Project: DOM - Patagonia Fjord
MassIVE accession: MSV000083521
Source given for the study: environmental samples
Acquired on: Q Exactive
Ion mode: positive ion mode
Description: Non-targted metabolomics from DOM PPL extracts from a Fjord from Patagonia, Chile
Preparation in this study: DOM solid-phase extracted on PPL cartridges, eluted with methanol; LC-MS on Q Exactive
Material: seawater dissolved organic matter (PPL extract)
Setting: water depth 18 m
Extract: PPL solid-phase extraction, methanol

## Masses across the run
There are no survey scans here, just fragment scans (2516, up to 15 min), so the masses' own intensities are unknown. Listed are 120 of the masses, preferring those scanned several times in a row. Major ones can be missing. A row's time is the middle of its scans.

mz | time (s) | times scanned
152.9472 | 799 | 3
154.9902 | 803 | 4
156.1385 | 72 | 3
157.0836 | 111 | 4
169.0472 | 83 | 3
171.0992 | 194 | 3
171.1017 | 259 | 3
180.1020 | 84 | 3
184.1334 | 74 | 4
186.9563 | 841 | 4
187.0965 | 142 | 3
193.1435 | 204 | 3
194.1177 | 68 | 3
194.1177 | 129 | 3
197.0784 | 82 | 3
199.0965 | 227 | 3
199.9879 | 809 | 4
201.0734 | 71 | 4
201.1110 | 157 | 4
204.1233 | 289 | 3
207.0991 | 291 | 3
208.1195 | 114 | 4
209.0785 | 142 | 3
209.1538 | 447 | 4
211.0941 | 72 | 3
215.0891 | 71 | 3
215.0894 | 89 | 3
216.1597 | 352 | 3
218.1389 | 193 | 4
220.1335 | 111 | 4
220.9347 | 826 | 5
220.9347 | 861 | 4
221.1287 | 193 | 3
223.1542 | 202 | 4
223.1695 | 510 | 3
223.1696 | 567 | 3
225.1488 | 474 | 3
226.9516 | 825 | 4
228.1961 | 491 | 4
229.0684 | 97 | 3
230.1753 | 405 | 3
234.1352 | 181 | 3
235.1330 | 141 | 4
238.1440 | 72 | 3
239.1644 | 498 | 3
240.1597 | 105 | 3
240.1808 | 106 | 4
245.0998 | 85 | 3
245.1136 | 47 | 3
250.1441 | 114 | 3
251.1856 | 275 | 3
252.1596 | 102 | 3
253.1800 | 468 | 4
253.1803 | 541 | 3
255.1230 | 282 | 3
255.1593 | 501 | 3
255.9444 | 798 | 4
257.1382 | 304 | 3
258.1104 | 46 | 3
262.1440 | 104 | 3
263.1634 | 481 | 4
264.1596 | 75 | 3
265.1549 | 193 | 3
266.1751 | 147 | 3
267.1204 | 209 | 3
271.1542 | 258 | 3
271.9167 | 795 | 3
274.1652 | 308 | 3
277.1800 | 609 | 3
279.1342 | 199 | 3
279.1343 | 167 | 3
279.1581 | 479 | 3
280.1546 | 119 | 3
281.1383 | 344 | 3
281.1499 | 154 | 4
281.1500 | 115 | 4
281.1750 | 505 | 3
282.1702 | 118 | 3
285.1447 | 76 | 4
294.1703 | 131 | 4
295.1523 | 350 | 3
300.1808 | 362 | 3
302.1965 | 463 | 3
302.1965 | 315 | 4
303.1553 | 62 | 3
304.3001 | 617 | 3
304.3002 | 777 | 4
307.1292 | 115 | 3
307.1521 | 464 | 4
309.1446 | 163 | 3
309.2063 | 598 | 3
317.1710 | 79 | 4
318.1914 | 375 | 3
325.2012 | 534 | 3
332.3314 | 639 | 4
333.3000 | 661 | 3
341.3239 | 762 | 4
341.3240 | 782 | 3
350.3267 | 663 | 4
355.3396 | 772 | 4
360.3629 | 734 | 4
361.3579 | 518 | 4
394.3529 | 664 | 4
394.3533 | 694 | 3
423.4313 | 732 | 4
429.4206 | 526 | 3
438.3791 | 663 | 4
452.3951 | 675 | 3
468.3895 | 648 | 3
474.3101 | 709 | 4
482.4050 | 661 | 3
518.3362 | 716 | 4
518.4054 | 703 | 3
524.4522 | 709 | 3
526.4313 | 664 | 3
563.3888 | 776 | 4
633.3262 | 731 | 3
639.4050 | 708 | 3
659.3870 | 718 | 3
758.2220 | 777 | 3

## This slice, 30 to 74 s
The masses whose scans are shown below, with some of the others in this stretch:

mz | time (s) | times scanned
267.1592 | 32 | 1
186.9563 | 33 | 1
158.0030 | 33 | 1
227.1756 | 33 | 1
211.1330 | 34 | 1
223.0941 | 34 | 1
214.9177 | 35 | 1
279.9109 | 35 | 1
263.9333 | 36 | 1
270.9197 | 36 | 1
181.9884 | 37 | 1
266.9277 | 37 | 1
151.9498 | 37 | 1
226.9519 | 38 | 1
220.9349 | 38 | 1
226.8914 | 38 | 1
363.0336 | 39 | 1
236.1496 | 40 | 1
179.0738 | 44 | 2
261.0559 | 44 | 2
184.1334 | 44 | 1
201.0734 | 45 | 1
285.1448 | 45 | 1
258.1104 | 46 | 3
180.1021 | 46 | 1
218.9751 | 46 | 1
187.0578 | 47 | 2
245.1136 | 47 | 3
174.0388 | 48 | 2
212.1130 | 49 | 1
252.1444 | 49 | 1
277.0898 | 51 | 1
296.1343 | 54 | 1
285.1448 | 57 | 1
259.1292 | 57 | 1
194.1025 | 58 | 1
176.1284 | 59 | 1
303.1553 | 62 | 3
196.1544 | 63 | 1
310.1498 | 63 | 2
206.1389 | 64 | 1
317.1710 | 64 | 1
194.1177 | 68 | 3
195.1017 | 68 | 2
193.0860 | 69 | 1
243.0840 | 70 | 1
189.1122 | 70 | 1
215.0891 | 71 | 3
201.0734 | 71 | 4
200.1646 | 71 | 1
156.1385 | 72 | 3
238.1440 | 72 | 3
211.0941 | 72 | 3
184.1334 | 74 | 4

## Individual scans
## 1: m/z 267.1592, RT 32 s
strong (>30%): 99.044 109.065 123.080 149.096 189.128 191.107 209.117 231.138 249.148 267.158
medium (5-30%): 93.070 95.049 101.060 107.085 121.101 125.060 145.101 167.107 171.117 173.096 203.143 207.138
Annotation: Composition C15H23O4+; not identified further.
Peaks: 93.070: C7H9+; 95.049: C6H7O+; 99.044: C5H7O2+; 101.060: C5H9O2+; 107.085: C8H11+; 109.065: C7H9O+; 125.060: C7H9O2+; 145.101: C11H13+; 149.096: C10H13O+; 167.107: C10H15O2+; 171.117: C13H15+; 173.096: C12H13O+; 189.128: C13H17O+ loss of C2H6O3; 191.107: C12H15O2+ loss of C3H8O2; 203.143: C14H19O+ loss of CH2O2 + H2O; 207.138: C13H19O2+ loss of C2H4O2; 209.117: C12H17O3+ loss of C3H6O; 231.138: C15H19O2+ loss of 2 H2O; 249.148: C15H21O3+ loss of H2O; 267.158: C15H23O4+ (precursor)

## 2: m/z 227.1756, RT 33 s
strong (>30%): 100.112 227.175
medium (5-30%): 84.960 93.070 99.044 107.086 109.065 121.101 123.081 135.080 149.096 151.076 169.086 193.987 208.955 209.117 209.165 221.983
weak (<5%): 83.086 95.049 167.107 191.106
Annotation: Ion formula probably C12H23N2O2+.
Peaks: 83.086: C6H11+; 93.070: C7H9+; 95.049: C6H7O+; 99.044: C5H7O2+; 100.112: C6H14N+; 107.086: C8H11+; 109.065: C7H9O+; 135.080: C9H11O+; 149.096: C10H13O+; 167.107: C10H15O2+ loss of C2H8N2; 209.165: C12H21N2O+ loss of H2O; 227.175: C12H23N2O2+ (precursor)

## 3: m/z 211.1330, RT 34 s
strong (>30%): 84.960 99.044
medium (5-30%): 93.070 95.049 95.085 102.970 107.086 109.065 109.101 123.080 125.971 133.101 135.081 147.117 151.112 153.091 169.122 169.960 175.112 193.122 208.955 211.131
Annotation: Composition C12H19O3+; not identified further.
Peaks: 93.070: C7H9+; 95.049: C6H7O+; 95.085: C7H11+; 99.044: C5H7O2+; 107.086: C8H11+; 109.065: C7H9O+; 109.101: C8H13+; 135.081: C9H11O+ loss of C3H8O2; 147.117: C11H15+ loss of CH2O2 + H2O; 151.112: C10H15O+ loss of C2H4O2; 153.091: C9H13O2+ loss of C3H6O; 169.122: C10H17O2+ loss of C2H2O; 175.112: C12H15O+ loss of 2 H2O; 193.122: C12H17O2+ loss of H2O; 211.131: C12H19O3+ (precursor)

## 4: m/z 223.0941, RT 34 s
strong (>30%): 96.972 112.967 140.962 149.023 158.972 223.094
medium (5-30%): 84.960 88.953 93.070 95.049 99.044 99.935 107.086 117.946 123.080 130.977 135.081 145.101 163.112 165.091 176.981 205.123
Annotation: Ion formula probably C10H16NaO4+. The call may need more than this one scan. Much of the strong signal is not assigned to this ion.

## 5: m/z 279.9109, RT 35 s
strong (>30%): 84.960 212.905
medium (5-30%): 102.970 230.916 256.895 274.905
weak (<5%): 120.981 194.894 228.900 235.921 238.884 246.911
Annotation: Reads as inorganic or metal-containing ion.

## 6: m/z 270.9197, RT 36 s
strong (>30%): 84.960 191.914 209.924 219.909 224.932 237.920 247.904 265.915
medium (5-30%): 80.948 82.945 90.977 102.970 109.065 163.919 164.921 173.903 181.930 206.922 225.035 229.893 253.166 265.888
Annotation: Reads as inorganic or metal-containing ion.

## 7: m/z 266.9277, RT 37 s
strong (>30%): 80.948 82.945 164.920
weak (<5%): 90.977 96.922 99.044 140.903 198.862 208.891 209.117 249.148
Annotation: Reads as inorganic or metal-containing ion.

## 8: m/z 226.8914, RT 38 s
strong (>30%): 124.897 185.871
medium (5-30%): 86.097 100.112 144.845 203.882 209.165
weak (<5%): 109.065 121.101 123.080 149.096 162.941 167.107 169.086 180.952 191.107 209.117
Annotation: Formula: undetermined. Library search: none.

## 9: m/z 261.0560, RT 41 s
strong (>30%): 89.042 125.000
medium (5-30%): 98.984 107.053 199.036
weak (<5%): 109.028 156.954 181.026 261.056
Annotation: Formula candidates: C7H18O6PS+, score 0.28; C9H18KO4S+, score 0.14; C12H14NaO3S+, score 0.08. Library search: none.

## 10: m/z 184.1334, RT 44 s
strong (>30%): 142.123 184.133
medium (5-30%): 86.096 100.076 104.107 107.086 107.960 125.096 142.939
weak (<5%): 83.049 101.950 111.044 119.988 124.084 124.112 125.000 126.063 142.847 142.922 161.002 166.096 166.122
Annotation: Composition C10H18NO2+; not identified further.
Peaks: 83.049: C5H7O+; 86.096: C5H12N+ loss of C5H6O2; 100.076: C5H10NO+ loss of C5H8O; 104.107: C5H14NO+ loss of C5H4O; 107.086: C8H11+ loss of C2H7NO2; 111.044: C6H7O2+ loss of C4H11N; 124.112: C8H14N+ loss of C2H4O2; 125.096: C8H13O+ loss of C2H5NO; 142.123: C8H16NO+ loss of C2H2O; 166.122: C10H16NO+ loss of H2O; 184.133: C10H18NO2+ (precursor)

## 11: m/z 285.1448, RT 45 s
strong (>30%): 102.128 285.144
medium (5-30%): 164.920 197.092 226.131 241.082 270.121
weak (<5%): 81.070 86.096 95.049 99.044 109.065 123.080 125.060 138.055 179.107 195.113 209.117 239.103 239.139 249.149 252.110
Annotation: Tentatively Palythene, CC=CNC1=C(OC)C(=NCC(=O)O)CC(O)(CO)C1 (C13H20N2O5, [M+H]+).
Peaks: 99.044: C5H7O2+; 102.128: C6H16N+; 109.065: C7H9O+; 195.113: C10H15N2O2+ loss of C3H6O3; 197.092: C9H13N2O3+ loss of C4H8O2; 209.117: C12H17O3+ loss of CH4N2O2; 226.131: C11H18N2O3+•; 239.103: C11H15N2O4+ loss of C2H6O; 239.139: C12H19N2O3+ loss of CH2O2; 241.082: C10H13N2O5+ loss of C3H8; 270.121: C12H18N2O5+•; 285.144: C13H21N2O5+ (precursor)
Structure candidates for C13H20N2O5 [M+H]+, most likely first: 0.68 Palythene, CC=CNC1=C(OC)C(=NCC(=O)O)CC(O)(CO)C1; 0.32 not listed

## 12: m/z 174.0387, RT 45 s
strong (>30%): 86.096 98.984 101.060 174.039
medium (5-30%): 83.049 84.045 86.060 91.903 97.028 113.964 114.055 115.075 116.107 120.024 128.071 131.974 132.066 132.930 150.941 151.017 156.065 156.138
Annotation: Ion formula probably C5H5N5NaO+. Another ion of the same compound would help confirm this.

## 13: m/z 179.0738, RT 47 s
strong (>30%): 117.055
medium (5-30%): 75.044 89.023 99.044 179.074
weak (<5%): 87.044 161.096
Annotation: [M]+ of C7H15O3S: (4-carboxy-3-hydroxybutyl)-dimethylsulfanium, C[S+](C)CCC(O)CC(=O)O, or an isomer much like it.
Peaks: 75.044: C3H7O2+; 89.023: C3H5O3+ loss of C4H10S; 99.044: C5H7O2+; 117.055: C5H9O3+ loss of C2H6S; 179.074: C7H15O3S+ (precursor)

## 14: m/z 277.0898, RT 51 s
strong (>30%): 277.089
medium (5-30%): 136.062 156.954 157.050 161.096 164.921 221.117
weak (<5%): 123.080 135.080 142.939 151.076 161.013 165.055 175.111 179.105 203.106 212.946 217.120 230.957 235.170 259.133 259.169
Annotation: By mass alone: 135.080 C9H11O+. Formula: undetermined. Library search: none.

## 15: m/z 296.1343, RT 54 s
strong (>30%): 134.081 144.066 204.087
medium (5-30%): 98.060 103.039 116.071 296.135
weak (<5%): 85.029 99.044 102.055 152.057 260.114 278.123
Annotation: Ion C11H22NO8+, likely [M+H]+ of C11H21NO8; structure open.
Peaks: 98.060: C5H8NO+; 103.039: C4H7O3+; 116.071: C5H10NO2+; 134.081: C5H12NO3+; 144.066: C6H10NO3+; 204.087: C8H14NO5+ loss of C3H8O3; 278.123: C11H20NO7+ loss of H2O; 296.135: C11H22NO8+ (precursor)

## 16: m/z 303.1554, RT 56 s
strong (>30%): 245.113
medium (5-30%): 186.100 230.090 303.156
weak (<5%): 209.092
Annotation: Ion formula probably C13H23N2O6+.
Peaks: 230.090: C9H14N2O5+•; 245.113: C10H17N2O5+ loss of C3H6O; 303.156: C13H23N2O6+ (precursor)
Structure candidates for C13H22N2O6 [M+H]+, most likely first: 0.45 Palythinol, COC1=C(NCC(=O)O)CC(O)(CO)CC1=NC(C)CO; 0.55 not listed

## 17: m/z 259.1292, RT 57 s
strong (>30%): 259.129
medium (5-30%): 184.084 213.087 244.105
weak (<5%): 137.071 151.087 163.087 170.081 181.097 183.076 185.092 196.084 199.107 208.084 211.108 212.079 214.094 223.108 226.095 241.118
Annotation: Ion C11H19N2O5+, likely [M+H]+ of C11H18N2O5; structure open.
Peaks: 151.087: C8H11N2O+; 163.087: C9H11N2O+; 170.081: C8H12NO3+ loss of C3H7NO2; 184.084: C8H12N2O3+•; 185.092: C8H13N2O3+ loss of C3H6O2; 199.107: C9H15N2O3+ loss of C2H4O2; 211.108: C10H15N2O3+ loss of CH4O2; 212.079: C9H12N2O4+•; 213.087: C9H13N2O4+ loss of C2H6O; 223.108: C11H15N2O3+ loss of 2 H2O; 241.118: C11H17N2O4+ loss of H2O; 244.105: C10H16N2O5+•; 259.129: C11H19N2O5+ (precursor)
Structure candidates for C11H18N2O5 [M+H]+, most likely first: 0.29 aplysiapalythine C, CN=C1CC(O)(CO)CC(NCC(=O)O)=C1OC; 0.06 COC1=C(NC=C(O)CO)CC(O)(CO)CC1=N (in silico); 0.65 not listed

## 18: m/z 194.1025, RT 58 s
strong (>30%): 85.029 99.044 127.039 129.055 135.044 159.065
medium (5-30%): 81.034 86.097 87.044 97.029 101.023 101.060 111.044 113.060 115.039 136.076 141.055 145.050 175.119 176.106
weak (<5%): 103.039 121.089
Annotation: Ion C7H16NO5+, likely [M+NH4]+ of C7H12O5; structure open.
Peaks: 81.034: C5H5O+; 85.029: C4H5O2+; 87.044: C4H7O2+; 97.029: C5H5O2+; 99.044: C5H7O2+; 101.023: C4H5O3+; 101.060: C5H9O2+ loss of C2H7NO3; 103.039: C4H7O3+ loss of C3H9NO2; 111.044: C6H7O2+; 113.060: C6H9O2+; 115.039: C5H7O3+; 127.039: C6H7O3+; 129.055: C6H9O3+; 141.055: C7H9O3+ loss of 2 H2O + NH3; 145.050: C6H9O4+; 159.065: C7H11O4+ loss of H2O + NH3

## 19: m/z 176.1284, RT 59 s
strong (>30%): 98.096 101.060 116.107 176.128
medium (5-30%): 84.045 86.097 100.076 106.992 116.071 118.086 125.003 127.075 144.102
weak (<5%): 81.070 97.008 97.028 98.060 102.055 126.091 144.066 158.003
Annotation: Ion C8H18NO3+, likely [M+H]+ of C8H17NO3; structure open.
Peaks: 84.045: C4H6NO+; 86.097: C5H12N+ loss of C3H6O3; 98.096: C6H12N+ loss of C2H6O3; 100.076: C5H10NO+ loss of C3H8O2; 101.060: C5H9O2+ loss of C3H9NO; 116.071: C5H10NO2+ loss of C3H8O; 116.107: C6H14NO+ loss of C2H4O2; 118.086: C5H12NO2+ loss of C3H6O; 127.075: C7H11O2+; 144.102: C7H14NO2+ loss of CH4O; 176.128: C8H18NO3+ (precursor)

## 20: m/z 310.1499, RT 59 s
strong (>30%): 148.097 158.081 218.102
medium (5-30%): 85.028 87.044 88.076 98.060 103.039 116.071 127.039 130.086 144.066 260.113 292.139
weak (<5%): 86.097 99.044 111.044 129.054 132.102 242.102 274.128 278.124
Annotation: Composition C12H24NO8+; not identified further.
Peaks: 85.028: C4H5O2+; 86.097: C5H12N+; 87.044: C4H7O2+; 88.076: C4H10NO+; 98.060: C5H8NO+; 99.044: C5H7O2+; 103.039: C4H7O3+; 116.071: C5H10NO2+; 127.039: C6H7O3+; 130.086: C6H12NO2+; 144.066: C6H10NO3+; 148.097: C6H14NO3+; 158.081: C7H12NO3+; 218.102: C9H16NO5+ loss of C3H8O3; 242.102: C11H16NO5+; 260.113: C11H18NO6+; 274.128: C12H20NO6+ loss of 2 H2O; 278.124: C11H20NO7+ loss of CH4O; 292.139: C12H22NO7+ loss of H2O

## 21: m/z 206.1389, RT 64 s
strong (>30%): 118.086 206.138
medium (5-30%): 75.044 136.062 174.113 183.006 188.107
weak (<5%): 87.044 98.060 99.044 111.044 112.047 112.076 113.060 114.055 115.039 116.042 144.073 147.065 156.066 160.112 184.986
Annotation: Composition C9H20NO4+; not identified further.
Peaks: 75.044: C3H7O2+; 99.044: C5H7O2+; 118.086: C5H12NO2+ loss of C4H8O2; 147.065: C6H11O4+ loss of C3H9N; 174.113: C8H16NO3+ loss of CH4O; 206.138: C9H20NO4+ (precursor)

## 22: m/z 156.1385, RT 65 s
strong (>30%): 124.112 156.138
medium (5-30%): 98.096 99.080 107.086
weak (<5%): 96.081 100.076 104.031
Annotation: Ion C9H18NO+, likely [M+H]+ of C9H17NO; structure open.
Peaks: 98.096: C6H12N+ loss of C3H6O; 99.080: C6H11O+ loss of C3H7N; 107.086: C8H11+; 124.112: C8H14N+ loss of CH4O; 156.138: C9H18NO+ (precursor)

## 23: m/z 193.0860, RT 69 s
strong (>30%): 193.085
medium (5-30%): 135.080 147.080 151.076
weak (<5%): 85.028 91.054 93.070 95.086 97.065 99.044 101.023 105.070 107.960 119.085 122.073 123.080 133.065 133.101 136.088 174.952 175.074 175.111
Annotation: Composition C11H13O3+; not identified further.
Peaks: 85.028: C4H5O2+; 91.054: C7H7+; 93.070: C7H9+; 95.086: C7H11+ loss of C4H2O3; 97.065: C6H9O+ loss of C5H4O2; 99.044: C5H7O2+ loss of C6H6O; 101.023: C4H5O3+ loss of C7H8; 105.070: C8H9+ loss of C3H4O3; 119.085: C9H11+ loss of C2H2O3; 133.065: C9H9O+ loss of C2H4O2; 135.080: C9H11O+ loss of C2H2O2; 136.088: C9H12O+•; 147.080: C10H11O+ loss of CH2O2; 151.076: C9H11O2+ loss of C2H2O; 193.085: C11H13O3+ (precursor)

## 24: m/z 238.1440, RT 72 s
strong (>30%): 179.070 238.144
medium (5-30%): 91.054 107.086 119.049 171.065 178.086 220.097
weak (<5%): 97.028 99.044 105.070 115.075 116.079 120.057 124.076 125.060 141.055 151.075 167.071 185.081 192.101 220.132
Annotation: Composition C13H20NO3+; not identified further.
Peaks: 91.054: C7H7+; 107.086: C8H11+; 115.075: C6H11O2+; 119.049: C8H7O+; 124.076: C7H10NO+; 141.055: C7H9O3+ loss of C6H11N; 178.086: C10H12NO2+ loss of C3H8O; 179.070: C10H11O3+ loss of C3H9N; 238.144: C13H20NO3+ (precursor)

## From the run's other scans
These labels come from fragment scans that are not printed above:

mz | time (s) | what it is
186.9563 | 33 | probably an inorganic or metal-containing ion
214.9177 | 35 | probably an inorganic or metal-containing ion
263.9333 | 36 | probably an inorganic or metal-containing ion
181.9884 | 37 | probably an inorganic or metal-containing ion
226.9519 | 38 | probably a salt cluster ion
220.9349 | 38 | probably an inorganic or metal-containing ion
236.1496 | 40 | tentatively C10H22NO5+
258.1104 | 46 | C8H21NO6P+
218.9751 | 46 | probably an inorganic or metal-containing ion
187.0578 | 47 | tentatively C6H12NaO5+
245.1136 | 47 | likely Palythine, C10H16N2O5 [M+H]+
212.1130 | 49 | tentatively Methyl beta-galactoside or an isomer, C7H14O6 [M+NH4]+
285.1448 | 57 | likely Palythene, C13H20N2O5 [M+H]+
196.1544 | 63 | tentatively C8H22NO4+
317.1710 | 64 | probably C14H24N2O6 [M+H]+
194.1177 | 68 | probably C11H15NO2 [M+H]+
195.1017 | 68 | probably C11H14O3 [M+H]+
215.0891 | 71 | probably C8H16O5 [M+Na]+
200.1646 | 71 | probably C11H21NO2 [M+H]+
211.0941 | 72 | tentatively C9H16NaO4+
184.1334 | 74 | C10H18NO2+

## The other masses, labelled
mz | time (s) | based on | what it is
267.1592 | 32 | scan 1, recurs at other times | C15H23O4+ (perhaps background, or a peak's tail)
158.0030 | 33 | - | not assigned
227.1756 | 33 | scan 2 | tentatively C12H23N2O2+
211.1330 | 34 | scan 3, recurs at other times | C12H19O3+ (perhaps background, or a peak's tail)
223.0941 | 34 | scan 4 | tentatively C10H16NaO4+ (the spectrum may be mixed)
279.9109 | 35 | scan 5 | probably an inorganic or metal-containing ion
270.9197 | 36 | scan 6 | probably an inorganic or metal-containing ion
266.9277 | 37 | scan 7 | probably an inorganic or metal-containing ion
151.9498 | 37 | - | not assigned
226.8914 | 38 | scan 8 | not assigned
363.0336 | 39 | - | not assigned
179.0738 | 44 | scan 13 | (4-carboxy-3-hydroxybutyl)-dimethylsulfanium or an isomer, C7H15O3S [M]+
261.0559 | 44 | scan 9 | not assigned
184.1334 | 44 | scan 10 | C10H18NO2+
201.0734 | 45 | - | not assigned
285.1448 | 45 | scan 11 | tentatively Palythene, C13H20N2O5 [M+H]+
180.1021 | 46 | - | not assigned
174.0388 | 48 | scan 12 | tentatively C5H5N5NaO+
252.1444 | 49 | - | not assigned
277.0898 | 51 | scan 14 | not assigned
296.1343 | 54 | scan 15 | probably C11H21NO8 [M+H]+
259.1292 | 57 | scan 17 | probably C11H18N2O5 [M+H]+
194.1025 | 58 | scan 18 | probably C7H12O5 [M+NH4]+
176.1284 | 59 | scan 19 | probably C8H17NO3 [M+H]+
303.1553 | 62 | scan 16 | tentatively C13H23N2O6+
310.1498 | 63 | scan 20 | C12H24NO8+
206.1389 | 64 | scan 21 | C9H20NO4+
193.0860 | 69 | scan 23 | C11H13O3+
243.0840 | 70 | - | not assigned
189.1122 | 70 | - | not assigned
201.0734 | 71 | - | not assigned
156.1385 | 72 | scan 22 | probably C9H17NO [M+H]+
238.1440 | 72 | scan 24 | C13H20NO3+